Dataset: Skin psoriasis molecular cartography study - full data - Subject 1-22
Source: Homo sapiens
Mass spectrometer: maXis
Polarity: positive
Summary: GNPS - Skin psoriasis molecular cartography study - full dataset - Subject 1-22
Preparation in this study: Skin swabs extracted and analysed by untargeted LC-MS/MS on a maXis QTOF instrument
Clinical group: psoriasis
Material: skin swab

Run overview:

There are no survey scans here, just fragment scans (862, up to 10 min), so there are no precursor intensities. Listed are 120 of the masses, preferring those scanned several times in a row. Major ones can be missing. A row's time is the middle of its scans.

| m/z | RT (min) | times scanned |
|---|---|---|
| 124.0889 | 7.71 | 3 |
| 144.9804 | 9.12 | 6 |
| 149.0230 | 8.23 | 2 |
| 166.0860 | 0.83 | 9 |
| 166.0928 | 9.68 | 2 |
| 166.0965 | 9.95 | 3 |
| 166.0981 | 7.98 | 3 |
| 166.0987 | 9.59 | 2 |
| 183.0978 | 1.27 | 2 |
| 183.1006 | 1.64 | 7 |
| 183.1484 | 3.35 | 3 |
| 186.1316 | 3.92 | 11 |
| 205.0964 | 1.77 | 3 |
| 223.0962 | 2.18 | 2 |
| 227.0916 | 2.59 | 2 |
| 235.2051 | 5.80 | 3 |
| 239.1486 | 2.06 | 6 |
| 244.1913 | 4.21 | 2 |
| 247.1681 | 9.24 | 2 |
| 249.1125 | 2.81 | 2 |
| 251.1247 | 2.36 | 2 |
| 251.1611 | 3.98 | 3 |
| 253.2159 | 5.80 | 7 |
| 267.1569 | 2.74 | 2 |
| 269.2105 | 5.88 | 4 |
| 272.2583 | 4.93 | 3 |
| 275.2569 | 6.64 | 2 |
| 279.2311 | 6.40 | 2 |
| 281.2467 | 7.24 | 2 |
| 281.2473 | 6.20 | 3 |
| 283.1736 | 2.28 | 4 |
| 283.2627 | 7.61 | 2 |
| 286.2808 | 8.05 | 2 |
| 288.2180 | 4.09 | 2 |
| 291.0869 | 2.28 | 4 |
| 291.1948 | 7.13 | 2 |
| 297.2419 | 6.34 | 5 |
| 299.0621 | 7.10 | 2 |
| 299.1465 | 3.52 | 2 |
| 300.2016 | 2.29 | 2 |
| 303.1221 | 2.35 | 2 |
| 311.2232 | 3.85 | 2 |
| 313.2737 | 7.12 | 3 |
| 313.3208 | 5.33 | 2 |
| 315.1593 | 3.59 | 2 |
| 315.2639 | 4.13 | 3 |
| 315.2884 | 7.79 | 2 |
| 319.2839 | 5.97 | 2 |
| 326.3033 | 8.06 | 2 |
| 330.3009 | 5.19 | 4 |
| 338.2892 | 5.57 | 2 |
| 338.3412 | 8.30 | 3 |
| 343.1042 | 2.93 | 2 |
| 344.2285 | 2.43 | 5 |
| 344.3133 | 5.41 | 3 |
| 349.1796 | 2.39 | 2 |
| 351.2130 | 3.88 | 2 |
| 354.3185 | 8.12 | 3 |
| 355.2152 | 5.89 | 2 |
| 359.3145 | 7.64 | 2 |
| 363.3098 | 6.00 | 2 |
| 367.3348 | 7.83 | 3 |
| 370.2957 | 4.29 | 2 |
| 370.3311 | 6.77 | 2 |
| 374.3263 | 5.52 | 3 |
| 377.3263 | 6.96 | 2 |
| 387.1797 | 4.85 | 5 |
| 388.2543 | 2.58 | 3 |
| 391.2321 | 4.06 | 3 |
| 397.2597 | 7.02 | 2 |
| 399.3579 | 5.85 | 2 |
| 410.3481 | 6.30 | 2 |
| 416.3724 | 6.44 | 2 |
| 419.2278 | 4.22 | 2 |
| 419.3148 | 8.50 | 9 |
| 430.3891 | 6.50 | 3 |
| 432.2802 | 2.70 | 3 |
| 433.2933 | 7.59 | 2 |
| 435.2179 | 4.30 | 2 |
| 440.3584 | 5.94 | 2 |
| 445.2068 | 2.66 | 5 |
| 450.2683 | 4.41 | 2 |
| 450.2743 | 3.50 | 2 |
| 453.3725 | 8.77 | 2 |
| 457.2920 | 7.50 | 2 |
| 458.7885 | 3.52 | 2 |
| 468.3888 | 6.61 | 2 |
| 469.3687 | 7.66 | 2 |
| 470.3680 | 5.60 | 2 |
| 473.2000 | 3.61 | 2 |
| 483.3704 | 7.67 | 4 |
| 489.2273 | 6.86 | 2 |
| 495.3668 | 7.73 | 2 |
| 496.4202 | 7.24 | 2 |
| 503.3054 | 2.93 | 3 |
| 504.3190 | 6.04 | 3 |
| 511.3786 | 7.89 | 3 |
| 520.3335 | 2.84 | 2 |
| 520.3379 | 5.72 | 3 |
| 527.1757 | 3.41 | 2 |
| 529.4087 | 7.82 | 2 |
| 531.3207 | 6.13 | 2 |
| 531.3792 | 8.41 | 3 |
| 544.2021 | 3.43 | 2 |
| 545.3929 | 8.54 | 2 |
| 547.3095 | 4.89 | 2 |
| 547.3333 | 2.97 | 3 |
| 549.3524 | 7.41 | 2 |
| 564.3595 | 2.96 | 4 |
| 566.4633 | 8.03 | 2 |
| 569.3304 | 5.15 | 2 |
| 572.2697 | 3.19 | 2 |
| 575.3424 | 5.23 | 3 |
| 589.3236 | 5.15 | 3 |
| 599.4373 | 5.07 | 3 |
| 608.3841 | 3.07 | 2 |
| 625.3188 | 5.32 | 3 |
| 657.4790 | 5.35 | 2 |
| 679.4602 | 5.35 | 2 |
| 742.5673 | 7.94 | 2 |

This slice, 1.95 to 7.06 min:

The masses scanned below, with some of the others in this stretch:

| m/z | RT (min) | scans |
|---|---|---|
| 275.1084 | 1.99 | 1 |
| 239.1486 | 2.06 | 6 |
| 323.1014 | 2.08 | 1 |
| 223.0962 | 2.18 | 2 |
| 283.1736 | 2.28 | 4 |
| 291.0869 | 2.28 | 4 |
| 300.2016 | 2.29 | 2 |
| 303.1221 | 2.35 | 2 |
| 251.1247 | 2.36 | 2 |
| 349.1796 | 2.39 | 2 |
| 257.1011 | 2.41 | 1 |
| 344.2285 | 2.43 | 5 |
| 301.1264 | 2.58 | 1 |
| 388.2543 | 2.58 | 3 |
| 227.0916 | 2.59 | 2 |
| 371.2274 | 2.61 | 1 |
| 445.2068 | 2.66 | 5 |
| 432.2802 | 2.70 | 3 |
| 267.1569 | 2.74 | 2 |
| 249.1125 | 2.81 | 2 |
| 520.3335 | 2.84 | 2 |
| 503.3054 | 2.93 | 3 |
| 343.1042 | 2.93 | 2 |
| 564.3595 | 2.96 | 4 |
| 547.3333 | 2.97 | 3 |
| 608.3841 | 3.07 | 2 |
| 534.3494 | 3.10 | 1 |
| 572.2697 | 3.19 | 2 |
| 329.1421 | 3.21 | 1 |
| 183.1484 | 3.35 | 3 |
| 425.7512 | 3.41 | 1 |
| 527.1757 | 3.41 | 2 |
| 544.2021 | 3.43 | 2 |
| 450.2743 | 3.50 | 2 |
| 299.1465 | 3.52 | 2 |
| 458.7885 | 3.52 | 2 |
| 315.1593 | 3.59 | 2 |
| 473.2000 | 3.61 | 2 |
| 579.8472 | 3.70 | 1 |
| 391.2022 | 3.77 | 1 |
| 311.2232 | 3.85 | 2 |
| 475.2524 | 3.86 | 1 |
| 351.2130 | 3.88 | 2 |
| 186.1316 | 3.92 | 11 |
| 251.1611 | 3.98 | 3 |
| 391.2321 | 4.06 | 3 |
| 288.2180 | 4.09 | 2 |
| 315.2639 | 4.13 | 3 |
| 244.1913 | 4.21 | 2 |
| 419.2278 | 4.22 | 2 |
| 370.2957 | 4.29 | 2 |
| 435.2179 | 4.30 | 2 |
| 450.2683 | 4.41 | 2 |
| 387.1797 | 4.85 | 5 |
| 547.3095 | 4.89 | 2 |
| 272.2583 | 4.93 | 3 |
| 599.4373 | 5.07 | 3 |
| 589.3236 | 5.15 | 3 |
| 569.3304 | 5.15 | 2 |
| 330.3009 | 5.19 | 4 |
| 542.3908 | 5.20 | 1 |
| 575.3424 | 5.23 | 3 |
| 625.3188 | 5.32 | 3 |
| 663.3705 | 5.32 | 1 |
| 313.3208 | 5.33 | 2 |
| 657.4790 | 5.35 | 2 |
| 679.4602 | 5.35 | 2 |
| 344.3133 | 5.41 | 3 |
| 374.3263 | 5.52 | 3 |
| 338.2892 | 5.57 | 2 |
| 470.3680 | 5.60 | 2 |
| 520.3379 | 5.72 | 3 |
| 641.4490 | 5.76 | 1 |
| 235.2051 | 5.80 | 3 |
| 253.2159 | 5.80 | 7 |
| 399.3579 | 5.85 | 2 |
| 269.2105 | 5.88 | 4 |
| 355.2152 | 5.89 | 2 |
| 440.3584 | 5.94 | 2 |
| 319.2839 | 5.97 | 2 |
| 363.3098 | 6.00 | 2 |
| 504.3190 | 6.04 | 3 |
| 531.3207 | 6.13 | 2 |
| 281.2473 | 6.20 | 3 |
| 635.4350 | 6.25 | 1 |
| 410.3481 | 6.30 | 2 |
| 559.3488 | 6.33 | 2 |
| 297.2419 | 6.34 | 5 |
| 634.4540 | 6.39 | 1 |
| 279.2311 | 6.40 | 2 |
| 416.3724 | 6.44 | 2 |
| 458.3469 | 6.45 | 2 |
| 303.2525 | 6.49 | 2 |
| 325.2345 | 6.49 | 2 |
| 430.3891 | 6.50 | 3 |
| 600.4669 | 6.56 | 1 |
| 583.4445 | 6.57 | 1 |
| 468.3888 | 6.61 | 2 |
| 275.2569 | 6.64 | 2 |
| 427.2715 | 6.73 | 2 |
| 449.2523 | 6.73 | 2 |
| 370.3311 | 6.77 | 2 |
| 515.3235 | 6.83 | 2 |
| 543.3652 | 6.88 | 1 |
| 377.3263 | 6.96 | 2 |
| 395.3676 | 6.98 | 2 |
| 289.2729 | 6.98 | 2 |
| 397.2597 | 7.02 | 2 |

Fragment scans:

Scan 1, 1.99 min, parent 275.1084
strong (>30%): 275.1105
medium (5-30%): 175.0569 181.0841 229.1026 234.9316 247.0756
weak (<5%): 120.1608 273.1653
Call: Losses from the precursor: C2H4 to 247.0756, CH2O2 to 229.1026. No formula scored well. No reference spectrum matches.

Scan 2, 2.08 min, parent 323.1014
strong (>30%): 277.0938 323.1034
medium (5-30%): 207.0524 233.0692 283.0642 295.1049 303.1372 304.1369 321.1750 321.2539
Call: Losses from the precursor: CO to 295.1049. No formula scored well. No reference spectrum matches.

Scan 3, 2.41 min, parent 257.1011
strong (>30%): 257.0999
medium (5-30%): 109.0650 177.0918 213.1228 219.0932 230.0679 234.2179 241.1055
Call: Best ion formula, uncertain: C10H18NaO6+. This ion alone may not settle the call.

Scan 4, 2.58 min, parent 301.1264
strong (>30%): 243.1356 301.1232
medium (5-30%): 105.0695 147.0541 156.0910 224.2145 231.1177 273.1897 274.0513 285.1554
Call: The ion is C12H22NaO7+. This ion alone may not settle the call.

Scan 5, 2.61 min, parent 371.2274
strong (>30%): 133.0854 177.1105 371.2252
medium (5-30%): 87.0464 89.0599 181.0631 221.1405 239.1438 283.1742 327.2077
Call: The ion is C16H35O9+. May be an in-source fragment.
Annotated peaks: 89.0599: C4H9O2+; 133.0854: C6H13O3+; 283.1742: C12H27O7+ (loss of C4H8O2); 371.2252: C16H35O9+ precursor

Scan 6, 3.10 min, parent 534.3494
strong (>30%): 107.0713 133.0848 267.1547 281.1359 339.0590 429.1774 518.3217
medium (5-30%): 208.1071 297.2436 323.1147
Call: Best ion formula, uncertain: C23H52NO12+. A better scan would help confirm this. Some main peaks are unassigned, so the spectrum may be mixed.

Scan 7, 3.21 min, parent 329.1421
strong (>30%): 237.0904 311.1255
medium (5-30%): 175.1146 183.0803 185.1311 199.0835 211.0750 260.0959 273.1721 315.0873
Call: No formula scored well. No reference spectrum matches.

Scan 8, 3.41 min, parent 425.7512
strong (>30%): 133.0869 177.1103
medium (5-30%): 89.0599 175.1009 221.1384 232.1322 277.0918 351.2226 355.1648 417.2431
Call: Low-mass fragments fit 89.0599 C4H9O2+. Possible markers: 89.0599 (polyethylene glycol unit). No formula scored well. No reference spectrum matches.

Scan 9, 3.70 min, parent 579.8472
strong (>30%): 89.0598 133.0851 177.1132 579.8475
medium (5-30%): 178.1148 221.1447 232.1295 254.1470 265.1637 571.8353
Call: Low-mass fragments fit 89.0598 C4H9O2+. Possible markers: 89.0598 (polyethylene glycol unit). No formula scored well. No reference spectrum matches.

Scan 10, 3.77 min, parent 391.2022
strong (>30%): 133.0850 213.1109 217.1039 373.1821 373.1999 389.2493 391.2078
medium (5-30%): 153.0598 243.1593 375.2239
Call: No formula scored well. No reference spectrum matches.

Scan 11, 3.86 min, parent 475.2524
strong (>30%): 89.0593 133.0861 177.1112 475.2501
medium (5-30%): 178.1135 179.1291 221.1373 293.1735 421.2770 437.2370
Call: Low-mass fragments fit 89.0593 C4H9O2+. Possible markers: 89.0593 (polyethylene glycol unit). No formula scored well. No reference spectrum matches.

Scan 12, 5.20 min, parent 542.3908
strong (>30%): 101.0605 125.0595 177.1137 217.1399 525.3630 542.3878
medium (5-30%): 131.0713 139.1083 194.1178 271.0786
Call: Losses from the precursor: NH3 to 525.3630. Low-mass fragments fit 101.0605 C5H9O2+. No formula scored well. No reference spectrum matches.

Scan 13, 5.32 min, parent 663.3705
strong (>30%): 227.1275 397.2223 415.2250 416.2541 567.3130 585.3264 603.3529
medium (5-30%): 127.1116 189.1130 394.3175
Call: Losses from the precursor: C2H4O2 to 603.3529, C6H6 to 585.3264. No formula scored well. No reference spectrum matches.

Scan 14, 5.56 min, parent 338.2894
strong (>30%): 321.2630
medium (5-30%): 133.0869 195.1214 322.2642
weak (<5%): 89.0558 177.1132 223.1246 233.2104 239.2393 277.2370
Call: Likely formula C17H36O5 ([M+NH4]+, ion C17H40NO5+). Likely class: Organooxygen compounds.
Structure candidates for C17H36O5 [M+NH4]+, most likely first: 0.16 2-[2-[2-(2-nonoxyethoxy)ethoxy]ethoxy]ethanol, CCCCCCCCCOCCOCCOCCOCCO; 0.06 2-[2-[2-[2-(7-methyloctoxy)ethoxy]ethoxy]ethoxy]ethanol, CC(C)CCCCCCOCCOCCOCCOCCO; 0.78 none of these
Annotated peaks: 195.1214: C8H19O5+; 277.2370: C15H33O4+ (loss of C2H7NO); 321.2630: C17H37O5+ (loss of NH3)

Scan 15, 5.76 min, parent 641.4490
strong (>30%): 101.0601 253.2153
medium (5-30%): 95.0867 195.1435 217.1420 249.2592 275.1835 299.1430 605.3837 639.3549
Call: No formula scored well. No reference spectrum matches.

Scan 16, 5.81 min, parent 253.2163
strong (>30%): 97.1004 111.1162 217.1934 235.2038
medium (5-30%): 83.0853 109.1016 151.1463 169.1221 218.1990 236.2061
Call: The ion is C16H29O2+.
Annotated peaks: 83.0853: C6H11+; 97.1004: C7H13+; 109.1016: C8H13+; 111.1162: C8H15+; 169.1221: C10H17O2+ (loss of C6H12); 217.1934: C16H25+ (loss of 2 H2O); 235.2038: C16H27O+ (loss of H2O)

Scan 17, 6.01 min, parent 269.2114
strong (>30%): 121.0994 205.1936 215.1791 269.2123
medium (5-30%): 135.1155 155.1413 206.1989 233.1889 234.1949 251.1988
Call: The ion is C16H29O3+.
Annotated peaks: 135.1155: C10H15+; 205.1936: C15H25+ (loss of CH2O2 + H2O); 215.1791: C16H23+ (loss of 3 H2O); 233.1889: C16H25O+ (loss of 2 H2O); 251.1988: C16H27O2+ (loss of H2O); 269.2123: C16H29O3+ precursor

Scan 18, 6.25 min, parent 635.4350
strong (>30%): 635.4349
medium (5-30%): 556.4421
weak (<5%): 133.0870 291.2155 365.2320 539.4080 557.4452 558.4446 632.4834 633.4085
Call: Best ion formula, uncertain: C31H64NaO11+. This ion alone may not settle the call.

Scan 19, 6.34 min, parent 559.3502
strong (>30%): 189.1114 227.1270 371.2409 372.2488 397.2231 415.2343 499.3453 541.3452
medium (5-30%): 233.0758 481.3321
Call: Best ion formula, uncertain: C29H51O10+.
Annotated peaks: 189.1114: C9H17O4+; 227.1270: C12H19O4+; 371.2409: C20H35O6+; 397.2231: C21H33O7+; 415.2343: C21H35O8+

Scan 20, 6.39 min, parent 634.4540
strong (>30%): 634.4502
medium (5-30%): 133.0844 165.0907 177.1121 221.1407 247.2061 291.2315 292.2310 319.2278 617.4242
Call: The ion is C33H64NO10+. Likely class: Phenol ethers.
Annotated peaks: 165.0907: C10H13O2+; 177.1121: C8H17O4+; 221.1407: C13H19NO2+•; 247.2061: C17H27O+; 291.2315: C19H31O2+; 319.2278: C20H31O3+; 617.4242: C33H61O10+ (loss of NH3); 634.4502: C33H64NO10+ precursor

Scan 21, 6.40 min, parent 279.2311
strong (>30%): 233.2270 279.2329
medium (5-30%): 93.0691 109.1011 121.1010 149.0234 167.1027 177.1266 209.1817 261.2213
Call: The ion is C18H31O2+.

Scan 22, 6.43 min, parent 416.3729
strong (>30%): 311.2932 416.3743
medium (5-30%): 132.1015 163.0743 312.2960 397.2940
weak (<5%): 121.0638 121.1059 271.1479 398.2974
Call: Likely formula C24H49NO4 ([M+H]+, ion C24H50NO4+). Likely class: Fatty Acyls.
Structure candidates for C24H49NO4 [M+H]+, most likely first: 0.18 CCCCCCCCCCCCCCCCCC(=O)OCCN(CCO)CCO; 0.04 2-[2-(2-aminoethoxy)ethoxy]ethyl octadecanoate, CCCCCCCCCCCCCCCCCC(=O)OCCOCCOCCN; 0.78 none of these
Annotated peaks: 121.0638: C8H9O+; 132.1015: C6H14NO2+; 311.2932: C20H39O2+; 416.3743: C24H50NO4+ precursor

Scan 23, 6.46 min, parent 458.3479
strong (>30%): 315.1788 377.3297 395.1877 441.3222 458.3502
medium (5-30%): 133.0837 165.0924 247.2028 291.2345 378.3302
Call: The ion is C25H48NO6+. A better scan would help confirm this.

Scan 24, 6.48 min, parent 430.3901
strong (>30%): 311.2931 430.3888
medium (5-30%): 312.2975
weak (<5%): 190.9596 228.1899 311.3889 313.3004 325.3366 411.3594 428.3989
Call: Best ion formula, uncertain: C25H52NO4+. A better scan would help confirm this.
Annotated peaks: 311.2931: C20H39O2+; 430.3888: C25H52NO4+ precursor

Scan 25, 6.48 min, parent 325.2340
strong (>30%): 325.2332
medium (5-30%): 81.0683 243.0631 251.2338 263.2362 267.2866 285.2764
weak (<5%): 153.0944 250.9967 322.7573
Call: Best ion formula, uncertain: C17H34NaO4+. A better scan would help confirm this.

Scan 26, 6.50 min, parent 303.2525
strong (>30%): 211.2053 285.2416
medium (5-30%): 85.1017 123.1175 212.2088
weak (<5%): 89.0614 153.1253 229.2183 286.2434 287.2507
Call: A weak lead: MG 14:0, C17H34O4, [M+H]+. A better scan would help confirm this.
Annotated peaks: 85.1017: C6H13+; 123.1175: C9H15+; 211.2053: C14H27O+ (loss of C3H8O3); 285.2416: C17H33O3+ (loss of H2O)

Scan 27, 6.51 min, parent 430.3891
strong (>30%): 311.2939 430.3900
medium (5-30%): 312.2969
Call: Tentatively bis(2-hydroxyethyl)-methyl-(2-octadecanoyloxyethyl)azanium, CCCCCCCCCCCCCCCCCC(=O)OCC[N+](C)(CCO)CCO or a related isomer (C25H52NO4, [M]+).
Annotated peaks: 311.2939: C20H39O2+; 430.3900: C25H52NO4+ precursor

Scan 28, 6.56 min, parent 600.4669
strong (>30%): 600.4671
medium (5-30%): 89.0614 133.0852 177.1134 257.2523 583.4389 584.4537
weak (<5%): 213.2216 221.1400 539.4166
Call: The ion is C30H66NO10+.
Annotated peaks: 133.0852: C6H13O3+; 177.1134: C11H15NO+•; 213.2216: C14H29O+; 221.1400: C13H19NO2+•; 539.4166: C28H59O9+ (loss of C2H7NO); 583.4389: C30H63O10+ (loss of NH3); 600.4671: C30H66NO10+ precursor

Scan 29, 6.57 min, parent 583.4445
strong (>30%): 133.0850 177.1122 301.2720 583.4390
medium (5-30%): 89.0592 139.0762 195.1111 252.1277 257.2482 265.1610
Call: Tentatively Polidocanol, CCCCCCCCCCCCOCCOCCOCCOCCOCCOCCOCCOCCOCCO or a related isomer (C30H62O10, [M+H]+).

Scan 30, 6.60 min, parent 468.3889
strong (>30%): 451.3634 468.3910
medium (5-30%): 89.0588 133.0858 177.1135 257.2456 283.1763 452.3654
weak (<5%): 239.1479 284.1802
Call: Tentatively Hexaethylene glycol monododecyl ether, CCCCCCCCCCCCOCCOCCOCCOCCOCCOCCO or a related isomer (C24H50O7, [M+NH4]+). Likely class: Organooxygen compounds.
Annotated peaks: 239.1479: C10H23O6+; 257.2456: C16H33O2+; 283.1763: C12H27O7+; 451.3634: C24H51O7+ (loss of NH3); 468.3910: C24H54NO7+ precursor

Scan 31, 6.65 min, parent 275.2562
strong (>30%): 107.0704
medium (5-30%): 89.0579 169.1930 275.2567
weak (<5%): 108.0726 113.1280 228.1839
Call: Tentatively 2-(2-dodecoxyethoxy)ethanol, CCCCCCCCCCCCOCCOCCO or a related isomer (C16H34O3, [M+H]+). Likely class: Organooxygen compounds. A better scan would help confirm this.
Annotated peaks: 107.0704: C4H11O3+; 275.2567: C16H35O3+ precursor

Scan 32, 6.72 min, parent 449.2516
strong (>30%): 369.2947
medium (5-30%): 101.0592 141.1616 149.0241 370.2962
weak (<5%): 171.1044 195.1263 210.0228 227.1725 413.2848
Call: [M+Na]+ of C20H42O7S; probably 2-[2-(2-tetradecoxyethoxy)ethoxy]ethyl hydrogen sulfate, CCCCCCCCCCCCCCOCCOCCOCCOS(=O)(=O)O or a near isomer. Likely class: Organic sulfuric acids and derivatives. A better scan would help confirm this.
Annotated peaks: 101.0592: C5H9O2+; 369.2947: C20H42NaO4+ (loss of SO3)

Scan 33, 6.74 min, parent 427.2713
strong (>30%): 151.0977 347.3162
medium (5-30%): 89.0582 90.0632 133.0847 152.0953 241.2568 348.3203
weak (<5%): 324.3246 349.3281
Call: Elutes with scan 32, and the two masses fit one molecule, C20H42O7S, as [M+Na]+ there and [M+H]+ here. Tentatively 2-[2-(2-tetradecoxyethoxy)ethoxy]ethyl hydrogen sulfate, CCCCCCCCCCCCCCOCCOCCOCCOS(=O)(=O)O or a related isomer (C20H42O7S, [M+H]+). A better scan would help confirm this.
Annotated peaks: 133.0847: C6H13O3+; 347.3162: C20H43O4+ (loss of SO3)

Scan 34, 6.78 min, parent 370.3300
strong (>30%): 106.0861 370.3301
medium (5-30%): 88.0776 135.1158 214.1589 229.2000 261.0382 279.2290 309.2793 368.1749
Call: The ion is C22H44NO3+.

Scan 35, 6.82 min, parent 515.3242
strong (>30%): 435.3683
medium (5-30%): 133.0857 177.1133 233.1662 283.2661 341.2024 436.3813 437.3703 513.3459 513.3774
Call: Tentatively CCCCCCCCCCCCCCOCCOCCOCCOCCOCCOS(=O)(=O)O or a related isomer (C24H50O9S, [M+H]+). Likely class: Organic sulfuric acids and derivatives. A better scan would help confirm this.
Annotated peaks: 133.0857: C6H13O3+; 177.1133: C8H17O4+; 435.3683: C24H51O6+ (loss of SO3)

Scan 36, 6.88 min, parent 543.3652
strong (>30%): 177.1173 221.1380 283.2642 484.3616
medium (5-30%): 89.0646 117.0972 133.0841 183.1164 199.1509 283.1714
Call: Best ion formula, uncertain: C33H51O6+. This spectrum alone may not be enough to confirm it. Some main peaks are unassigned, so the spectrum may be mixed.

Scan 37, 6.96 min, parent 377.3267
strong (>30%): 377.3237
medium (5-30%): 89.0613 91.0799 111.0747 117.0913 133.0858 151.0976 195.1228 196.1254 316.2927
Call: Tentatively 2-[2-[2-(2-tridecoxyethoxy)ethoxy]ethoxy]ethanol, CCCCCCCCCCCCCOCCOCCOCCOCCO or a related isomer (C21H44O5, [M+H]+).

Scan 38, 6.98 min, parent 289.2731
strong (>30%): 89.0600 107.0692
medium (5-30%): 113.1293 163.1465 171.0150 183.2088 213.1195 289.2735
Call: Likely formula C17H36O3 ([M+H]+, ion C17H37O3+). A better scan would help confirm this.
Structure candidates for C17H36O3 [M+H]+, most likely first: 0.15 2-(2-tridecoxyethoxy)ethanol, CCCCCCCCCCCCCOCCOCCO; 0.85 none of these
Annotated peaks: 107.0692: C4H11O3+; 289.2735: C17H37O3+ precursor

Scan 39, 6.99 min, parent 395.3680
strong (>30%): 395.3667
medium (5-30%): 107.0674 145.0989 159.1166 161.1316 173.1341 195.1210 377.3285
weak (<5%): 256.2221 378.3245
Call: Best ion formula, uncertain: C29H47+. A better scan would help confirm this.

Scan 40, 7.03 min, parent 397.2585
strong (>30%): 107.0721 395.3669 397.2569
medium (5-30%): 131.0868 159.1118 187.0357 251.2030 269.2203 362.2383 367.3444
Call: Best ion formula, uncertain: C19H41O6S+. A better scan would help confirm this. Some main peaks are unassigned, so the spectrum may be mixed.

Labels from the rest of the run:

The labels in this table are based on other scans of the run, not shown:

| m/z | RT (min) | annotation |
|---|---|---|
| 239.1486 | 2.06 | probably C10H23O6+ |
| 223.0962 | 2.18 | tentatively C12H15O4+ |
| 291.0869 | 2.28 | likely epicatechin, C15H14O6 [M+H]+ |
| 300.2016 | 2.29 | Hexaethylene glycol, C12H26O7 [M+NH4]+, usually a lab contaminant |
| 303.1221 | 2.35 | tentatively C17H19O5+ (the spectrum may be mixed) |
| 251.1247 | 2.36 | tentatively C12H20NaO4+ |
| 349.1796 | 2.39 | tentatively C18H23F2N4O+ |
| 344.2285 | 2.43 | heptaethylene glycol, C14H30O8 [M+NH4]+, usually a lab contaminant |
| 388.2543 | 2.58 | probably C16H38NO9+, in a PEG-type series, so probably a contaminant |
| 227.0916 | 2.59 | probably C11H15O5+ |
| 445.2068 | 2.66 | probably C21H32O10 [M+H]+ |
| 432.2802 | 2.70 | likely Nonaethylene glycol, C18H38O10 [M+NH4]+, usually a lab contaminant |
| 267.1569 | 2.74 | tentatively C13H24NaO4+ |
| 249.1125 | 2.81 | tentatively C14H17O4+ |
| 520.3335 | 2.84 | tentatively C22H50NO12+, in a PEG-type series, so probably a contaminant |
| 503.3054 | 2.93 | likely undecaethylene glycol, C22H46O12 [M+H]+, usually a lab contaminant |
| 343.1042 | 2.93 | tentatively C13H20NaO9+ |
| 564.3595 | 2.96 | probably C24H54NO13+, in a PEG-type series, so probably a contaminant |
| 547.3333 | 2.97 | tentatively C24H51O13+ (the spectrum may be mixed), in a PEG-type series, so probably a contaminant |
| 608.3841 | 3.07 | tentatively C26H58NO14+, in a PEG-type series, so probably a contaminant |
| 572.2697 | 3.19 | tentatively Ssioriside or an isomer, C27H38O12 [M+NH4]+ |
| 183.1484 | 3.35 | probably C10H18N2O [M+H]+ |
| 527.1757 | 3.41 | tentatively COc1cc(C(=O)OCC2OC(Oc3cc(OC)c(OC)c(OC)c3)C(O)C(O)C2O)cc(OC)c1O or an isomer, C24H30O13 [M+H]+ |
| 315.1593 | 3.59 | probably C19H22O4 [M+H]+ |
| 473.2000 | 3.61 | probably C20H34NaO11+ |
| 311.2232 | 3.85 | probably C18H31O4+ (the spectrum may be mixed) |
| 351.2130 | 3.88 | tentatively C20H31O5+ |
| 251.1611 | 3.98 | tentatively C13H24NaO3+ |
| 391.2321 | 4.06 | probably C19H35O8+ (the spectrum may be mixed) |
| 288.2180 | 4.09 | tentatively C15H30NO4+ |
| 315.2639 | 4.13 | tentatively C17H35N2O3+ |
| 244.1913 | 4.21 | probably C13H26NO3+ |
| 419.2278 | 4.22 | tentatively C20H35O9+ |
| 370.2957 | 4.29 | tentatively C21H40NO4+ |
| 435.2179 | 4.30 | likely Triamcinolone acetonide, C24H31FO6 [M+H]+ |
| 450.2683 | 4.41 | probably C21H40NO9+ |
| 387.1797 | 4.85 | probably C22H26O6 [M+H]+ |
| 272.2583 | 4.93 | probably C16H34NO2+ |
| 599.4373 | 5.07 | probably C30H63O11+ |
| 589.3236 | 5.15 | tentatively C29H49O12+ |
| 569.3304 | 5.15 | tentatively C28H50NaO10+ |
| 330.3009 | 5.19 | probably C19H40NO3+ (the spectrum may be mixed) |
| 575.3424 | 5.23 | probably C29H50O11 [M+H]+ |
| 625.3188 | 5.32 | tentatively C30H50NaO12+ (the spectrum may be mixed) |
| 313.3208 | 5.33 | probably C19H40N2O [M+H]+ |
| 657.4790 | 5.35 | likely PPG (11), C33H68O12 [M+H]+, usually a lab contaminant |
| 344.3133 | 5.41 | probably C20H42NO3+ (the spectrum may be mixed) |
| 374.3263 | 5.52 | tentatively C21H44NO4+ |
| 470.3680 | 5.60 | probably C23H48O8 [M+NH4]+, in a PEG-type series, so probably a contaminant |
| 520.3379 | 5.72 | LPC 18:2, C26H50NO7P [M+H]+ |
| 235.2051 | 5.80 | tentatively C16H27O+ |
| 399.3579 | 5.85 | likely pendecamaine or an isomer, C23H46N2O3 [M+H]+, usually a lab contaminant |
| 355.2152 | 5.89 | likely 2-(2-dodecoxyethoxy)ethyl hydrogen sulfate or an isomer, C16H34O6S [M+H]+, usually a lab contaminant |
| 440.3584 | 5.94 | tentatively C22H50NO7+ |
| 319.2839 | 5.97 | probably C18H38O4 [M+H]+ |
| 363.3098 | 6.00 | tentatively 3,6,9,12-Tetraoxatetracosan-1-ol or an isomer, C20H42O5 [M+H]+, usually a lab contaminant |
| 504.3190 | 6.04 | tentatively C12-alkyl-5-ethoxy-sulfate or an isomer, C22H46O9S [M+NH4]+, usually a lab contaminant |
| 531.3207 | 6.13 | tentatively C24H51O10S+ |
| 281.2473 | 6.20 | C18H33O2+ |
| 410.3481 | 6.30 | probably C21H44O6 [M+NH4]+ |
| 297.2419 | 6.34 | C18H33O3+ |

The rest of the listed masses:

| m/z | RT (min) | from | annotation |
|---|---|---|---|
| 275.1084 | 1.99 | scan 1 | unlabelled |
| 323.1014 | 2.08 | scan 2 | unlabelled |
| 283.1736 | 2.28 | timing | probably [M+H]+ of the molecule that gives 300.2016 (Hexaethylene glycol), usually a lab contaminant |
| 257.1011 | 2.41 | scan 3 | tentatively C10H18NaO6+ |
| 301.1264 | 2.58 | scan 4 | probably C12H22NaO7+ |
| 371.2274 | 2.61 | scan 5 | C16H35O9+, in a PEG-type series, so probably a contaminant |
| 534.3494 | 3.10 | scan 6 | tentatively C23H52NO12+ (the spectrum may be mixed) |
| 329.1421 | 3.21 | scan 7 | unlabelled |
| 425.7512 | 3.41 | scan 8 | unlabelled |
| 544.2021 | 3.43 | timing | probably [M+NH4]+ of the molecule that gives 527.1757 (C24H30O13) |
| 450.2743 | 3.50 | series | probably a PEG-type polymer or detergent, one of a series 44.026 Da apart in neutral mass |
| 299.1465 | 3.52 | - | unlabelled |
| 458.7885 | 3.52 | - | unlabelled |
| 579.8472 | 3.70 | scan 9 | unlabelled |
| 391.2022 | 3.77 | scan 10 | unlabelled |
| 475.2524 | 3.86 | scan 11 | unlabelled |
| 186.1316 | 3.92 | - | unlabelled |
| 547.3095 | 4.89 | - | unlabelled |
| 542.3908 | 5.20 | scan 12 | unlabelled |
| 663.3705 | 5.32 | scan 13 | unlabelled |
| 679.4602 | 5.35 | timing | probably [M+Na]+ of the molecule that gives 657.4790 (likely PPG (11)), usually a lab contaminant |
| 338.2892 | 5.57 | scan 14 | probably C17H36O5 [M+NH4]+, in a PEG-type series, so probably a contaminant |
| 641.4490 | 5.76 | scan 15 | unlabelled |
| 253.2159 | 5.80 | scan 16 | C16H29O2+ |
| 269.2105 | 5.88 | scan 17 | C16H29O3+ |
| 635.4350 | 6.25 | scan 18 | tentatively C31H64NaO11+ |
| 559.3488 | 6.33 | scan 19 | tentatively C29H51O10+ |
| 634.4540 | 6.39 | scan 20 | C33H64NO10+ |
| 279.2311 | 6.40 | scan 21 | probably C18H31O2+ |
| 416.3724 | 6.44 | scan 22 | probably C24H49NO4 [M+H]+ |
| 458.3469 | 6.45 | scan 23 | probably C25H48NO6+ |
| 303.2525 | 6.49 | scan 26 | tentatively MG 14:0, C17H34O4 [M+H]+ |
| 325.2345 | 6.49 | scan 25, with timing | probably [M+Na]+ of the molecule that gives 303.2525 (tentatively MG 14:0) |
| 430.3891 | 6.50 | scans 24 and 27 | tentatively bis(2-hydroxyethyl)-methyl-(2-octadecanoyloxyethyl)azanium or an isomer, C25H52NO4 [M]+, usually a lab contaminant |
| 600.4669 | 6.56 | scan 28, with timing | probably [M+NH4]+ of the molecule that gives 583.4445 (tentatively Polidocanol or an isomer), usually a lab contaminant |
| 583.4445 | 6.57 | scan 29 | tentatively Polidocanol or an isomer, C30H62O10 [M+H]+, usually a lab contaminant |
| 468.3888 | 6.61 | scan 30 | tentatively Hexaethylene glycol monododecyl ether or an isomer, C24H50O7 [M+NH4]+, usually a lab contaminant |
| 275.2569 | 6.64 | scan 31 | tentatively 2-(2-dodecoxyethoxy)ethanol or an isomer, C16H34O3 [M+H]+, usually a lab contaminant |
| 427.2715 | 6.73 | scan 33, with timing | probably [M+H]+ of the molecule that gives 449.2523 (C20H42O7S), usually a lab contaminant |
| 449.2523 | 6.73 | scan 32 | likely 2-[2-(2-tetradecoxyethoxy)ethoxy]ethyl hydrogen sulfate or an isomer, C20H42O7S [M+Na]+, usually a lab contaminant |
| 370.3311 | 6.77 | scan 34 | probably C22H44NO3+ |
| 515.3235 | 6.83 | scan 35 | tentatively CCCCCCCCCCCCCCOCCOCCOCCOCCOCCOS(=O)(=O)O or an isomer, C24H50O9S [M+H]+, usually a lab contaminant |
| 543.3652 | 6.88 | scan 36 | tentatively C33H51O6+ (the spectrum may be mixed) |
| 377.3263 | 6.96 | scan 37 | tentatively 2-[2-[2-(2-tridecoxyethoxy)ethoxy]ethoxy]ethanol or an isomer, C21H44O5 [M+H]+, usually a lab contaminant |
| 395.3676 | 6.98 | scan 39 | tentatively C29H47+ |
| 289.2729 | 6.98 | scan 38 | probably C17H36O3 [M+H]+ |
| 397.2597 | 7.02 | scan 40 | tentatively C19H41O6S+ (the spectrum may be mixed) |

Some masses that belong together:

- At 2.29 min, 2 masses probably come from one molecule, Hexaethylene glycol (C12H26O7), usually a lab contaminant: 300.2016 [M+NH4]+ and 283.1736 [M+H]+.
- At 3.41 min, 2 masses probably come from one molecule, tentatively COc1cc(C(=O)OCC2OC(Oc3cc(OC)c(OC)c(OC)c3)C(O)C(O)C2O)cc(OC)c1O or an isomer (C24H30O13): 527.1757 [M+H]+ and 544.2021 [M+NH4]+.
- At 5.35 min, 2 masses probably come from one molecule, likely PPG (11) (C33H68O12), usually a lab contaminant: 657.4790 [M+H]+ and 679.4602 [M+Na]+.
- At 6.49 min, 2 masses probably come from one molecule, tentatively MG 14:0 (C17H34O4): 303.2525 [M+H]+ and 325.2345 [M+Na]+.
- At 6.57 min, 2 masses probably come from one molecule, tentatively Polidocanol or an isomer (C30H62O10), usually a lab contaminant: 583.4445 [M+H]+ and 600.4669 [M+NH4]+.
- At 6.73 min, 2 masses probably come from one molecule, likely 2-[2-(2-tetradecoxyethoxy)ethoxy]ethyl hydrogen sulfate or an isomer (C20H42O7S), usually a lab contaminant: 449.2523 [M+Na]+ and 427.2715 [M+H]+.